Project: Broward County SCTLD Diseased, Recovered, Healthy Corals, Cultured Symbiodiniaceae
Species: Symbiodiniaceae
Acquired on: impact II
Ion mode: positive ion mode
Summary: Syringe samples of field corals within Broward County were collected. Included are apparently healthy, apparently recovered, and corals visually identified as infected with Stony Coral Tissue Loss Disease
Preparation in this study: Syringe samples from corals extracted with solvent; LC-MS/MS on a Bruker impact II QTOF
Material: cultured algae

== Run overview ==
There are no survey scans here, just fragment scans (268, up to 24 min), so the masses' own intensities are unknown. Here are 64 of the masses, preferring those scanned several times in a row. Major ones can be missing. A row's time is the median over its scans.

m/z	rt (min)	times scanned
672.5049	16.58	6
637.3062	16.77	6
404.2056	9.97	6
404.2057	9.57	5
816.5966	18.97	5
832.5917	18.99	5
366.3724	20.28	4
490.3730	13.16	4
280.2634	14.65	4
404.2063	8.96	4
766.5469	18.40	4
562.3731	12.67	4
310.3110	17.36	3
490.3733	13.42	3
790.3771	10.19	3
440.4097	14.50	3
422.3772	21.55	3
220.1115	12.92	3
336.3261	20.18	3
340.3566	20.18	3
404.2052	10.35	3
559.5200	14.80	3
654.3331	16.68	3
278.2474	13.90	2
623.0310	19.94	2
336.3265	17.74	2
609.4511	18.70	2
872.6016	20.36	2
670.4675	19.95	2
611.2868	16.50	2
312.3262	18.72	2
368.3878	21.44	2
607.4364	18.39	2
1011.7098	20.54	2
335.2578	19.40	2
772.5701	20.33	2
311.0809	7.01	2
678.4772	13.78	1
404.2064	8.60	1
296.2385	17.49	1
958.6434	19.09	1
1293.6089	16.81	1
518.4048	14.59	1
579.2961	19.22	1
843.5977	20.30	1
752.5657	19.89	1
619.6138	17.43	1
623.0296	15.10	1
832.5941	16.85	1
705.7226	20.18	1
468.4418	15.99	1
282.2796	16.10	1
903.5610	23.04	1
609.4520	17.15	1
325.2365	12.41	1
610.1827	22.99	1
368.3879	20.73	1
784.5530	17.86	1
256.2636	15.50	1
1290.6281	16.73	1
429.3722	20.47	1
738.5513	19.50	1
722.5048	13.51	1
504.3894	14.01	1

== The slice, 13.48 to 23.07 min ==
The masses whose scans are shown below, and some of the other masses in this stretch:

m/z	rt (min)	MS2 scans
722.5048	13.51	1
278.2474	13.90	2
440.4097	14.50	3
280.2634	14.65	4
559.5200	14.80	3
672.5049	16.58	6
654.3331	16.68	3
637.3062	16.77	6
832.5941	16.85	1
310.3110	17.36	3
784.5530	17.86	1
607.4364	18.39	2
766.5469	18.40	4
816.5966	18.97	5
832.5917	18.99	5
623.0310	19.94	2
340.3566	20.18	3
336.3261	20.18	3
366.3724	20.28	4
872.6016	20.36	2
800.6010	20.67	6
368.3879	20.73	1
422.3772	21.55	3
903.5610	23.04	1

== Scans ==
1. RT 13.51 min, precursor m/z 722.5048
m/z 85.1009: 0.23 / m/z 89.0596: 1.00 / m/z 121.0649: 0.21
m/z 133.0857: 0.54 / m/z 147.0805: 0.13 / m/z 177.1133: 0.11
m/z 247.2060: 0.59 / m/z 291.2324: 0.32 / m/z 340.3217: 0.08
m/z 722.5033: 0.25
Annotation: Tentatively CCCCCCCCCc1ccc(OCCOCCOCCOCCOCCOCCOCCOCCOCCOCCOCCO)cc1 or a related isomer (C37H68O12, [M+NH4]+). (p = 0.52).
Chance of each structure for C37H68O12 [M+NH4]+: CCCCCCCCCc1ccc(OCCOCCOCCOCCOCCOCCOCCOCCOCCOCCOCCO)cc1, p=37%; CCCCCCC(C)(C)c1ccc(OCCOCCOCCOCCOCCOCCOCCOCCOCCOCCOCCO)cc1, p=11%; CCC(C)CCC(CC)c1ccc(OCCOCCOCCOCCOCCOCCOCCOCCOCCOCCOCCO)cc1, p=6%; none of these, p=46%
Annotated peaks: 85.1009 C6H13+; 89.0596 C4H9O2+; 121.0649 C8H9O+; 133.0857 C6H13O3+; 147.0805 C10H11O+; 247.2060 C17H27O+; 291.2324 C19H31O2+; 340.3217 C21H42NO2+; 722.5033 C37H72NO12+ precursor

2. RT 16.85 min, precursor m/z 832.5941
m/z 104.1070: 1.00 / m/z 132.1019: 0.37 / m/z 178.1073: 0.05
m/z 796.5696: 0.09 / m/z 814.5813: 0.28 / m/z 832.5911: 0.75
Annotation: Losses from the precursor: H2O to 814.5813. Small ions: 104.1070 C5H14NO+. Formula: undetermined. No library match.

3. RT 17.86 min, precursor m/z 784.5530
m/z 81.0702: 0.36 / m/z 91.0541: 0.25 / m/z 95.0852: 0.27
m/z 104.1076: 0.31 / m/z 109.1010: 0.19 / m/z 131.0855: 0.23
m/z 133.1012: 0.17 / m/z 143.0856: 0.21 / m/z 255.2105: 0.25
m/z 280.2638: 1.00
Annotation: Small ions: 143.0856 C11H11+, 133.1012 C10H13+, 131.0855 C10H11+, 109.1010 C8H13+, 104.1076 C5H14NO+, 95.0852 C7H11+, 91.0541 C7H7+, 81.0702 C6H9+. Formula: undetermined. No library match.

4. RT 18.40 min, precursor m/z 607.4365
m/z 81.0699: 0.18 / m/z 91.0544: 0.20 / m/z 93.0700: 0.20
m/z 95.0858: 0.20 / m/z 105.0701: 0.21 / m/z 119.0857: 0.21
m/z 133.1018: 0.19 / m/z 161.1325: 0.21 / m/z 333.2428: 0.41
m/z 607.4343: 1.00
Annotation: Tentative composition C39H59O5+.
Annotated peaks: 81.0699 C6H9+; 91.0544 C7H7+; 93.0700 C7H9+; 95.0858 C7H11+; 105.0701 C8H9+; 119.0857 C9H11+; 133.1018 C10H13+; 161.1325 C12H17+; 333.2428 C21H33O3+; 607.4343 C39H59O5+ precursor

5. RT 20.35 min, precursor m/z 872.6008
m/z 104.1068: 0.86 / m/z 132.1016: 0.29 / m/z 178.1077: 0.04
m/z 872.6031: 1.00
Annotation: Tentative composition C54H82NO8+.
Annotated peaks: 104.1068 C5H14NO+; 132.1016 C6H14NO2+; 178.1077 C7H16NO4+; 872.6031 C54H82NO8+ precursor

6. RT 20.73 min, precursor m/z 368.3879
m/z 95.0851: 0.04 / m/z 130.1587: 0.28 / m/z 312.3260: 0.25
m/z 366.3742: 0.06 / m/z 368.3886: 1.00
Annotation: Ion C24H50NO+, likely [M+H]+ of C24H49NO; structure open. (p = 0.72).
Chance of each structure for C24H49NO [M+H]+: N,N-dibutylhexadecanamide, CCCCCCCCCCCCCCCC(=O)N(CCCC)CCCC, p=14%; none of these, p=86%
Annotated peaks: 95.0851 C7H11+; 130.1587 C8H20N+; 312.3260 C20H42NO+; 368.3886 C24H50NO+ precursor

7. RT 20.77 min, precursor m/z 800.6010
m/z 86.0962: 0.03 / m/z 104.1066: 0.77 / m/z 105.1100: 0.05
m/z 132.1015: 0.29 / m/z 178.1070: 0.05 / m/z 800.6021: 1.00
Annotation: Tentative composition C48H82NO8+.
Annotated peaks: 86.0962 C5H12N+; 104.1066 C5H14NO+; 132.1015 C6H14NO2+; 178.1070 C7H16NO4+; 800.6021 C48H82NO8+ precursor

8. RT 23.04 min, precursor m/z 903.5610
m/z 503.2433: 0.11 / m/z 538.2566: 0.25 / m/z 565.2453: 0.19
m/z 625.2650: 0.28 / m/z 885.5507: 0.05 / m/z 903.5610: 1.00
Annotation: Tentatively C=Cc1c(C)c2cc3nc(c4c5nc(cc6[nH]c(cc1[nH]2)c(C)c6CC)C(C)=C5C(=O)OC4(O)C(=O)OC)C(CCC(=O)OCC=C(C)CCCC(C)CCCC(C)CCCC(C)C)C3C or a related isomer (C55H74N4O7, [M+H]+). (p = 0.63).
Annotated peaks: 565.2453 C33H33N4O5+; 625.2650 C35H37N4O7+; 885.5507 C55H73N4O6+; 903.5610 C55H75N4O7+ precursor

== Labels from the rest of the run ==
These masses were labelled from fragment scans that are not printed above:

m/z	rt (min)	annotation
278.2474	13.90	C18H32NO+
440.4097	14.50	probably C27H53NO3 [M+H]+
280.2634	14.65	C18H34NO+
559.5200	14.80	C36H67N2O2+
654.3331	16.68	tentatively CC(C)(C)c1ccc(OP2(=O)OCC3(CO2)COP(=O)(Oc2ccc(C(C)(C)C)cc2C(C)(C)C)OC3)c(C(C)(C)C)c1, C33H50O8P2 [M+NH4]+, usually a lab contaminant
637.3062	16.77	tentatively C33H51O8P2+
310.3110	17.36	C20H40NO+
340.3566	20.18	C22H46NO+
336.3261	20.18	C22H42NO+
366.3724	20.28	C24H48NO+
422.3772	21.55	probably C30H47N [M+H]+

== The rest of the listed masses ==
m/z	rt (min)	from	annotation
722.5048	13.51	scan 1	tentatively CCCCCCCCCc1ccc(OCCOCCOCCOCCOCCOCCOCCOCCOCCOCCOCCO)cc1 or an isomer, C37H68O12 [M+NH4]+, usually a lab contaminant
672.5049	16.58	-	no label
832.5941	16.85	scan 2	no label
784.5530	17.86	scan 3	no label
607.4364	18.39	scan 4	tentatively C39H59O5+
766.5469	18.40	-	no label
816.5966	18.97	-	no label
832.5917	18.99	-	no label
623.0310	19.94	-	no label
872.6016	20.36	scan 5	tentatively C54H82NO8+
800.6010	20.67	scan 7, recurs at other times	tentatively C48H82NO8+ (perhaps background, or a peak's tail)
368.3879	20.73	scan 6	probably C24H49NO [M+H]+
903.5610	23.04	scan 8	tentatively C=Cc1c(C)c2cc3nc(c4c5nc(cc6[nH]c(cc1[nH]2)c(C)c6CC)C(C)=C5C(=O)OC4(O)C(=O)OC)C(CCC(=O)OCC=C(C)CCCC(C)CCCC(C)CCCC(C)C)C3C or an isomer, C55H74N4O7 [M+H]+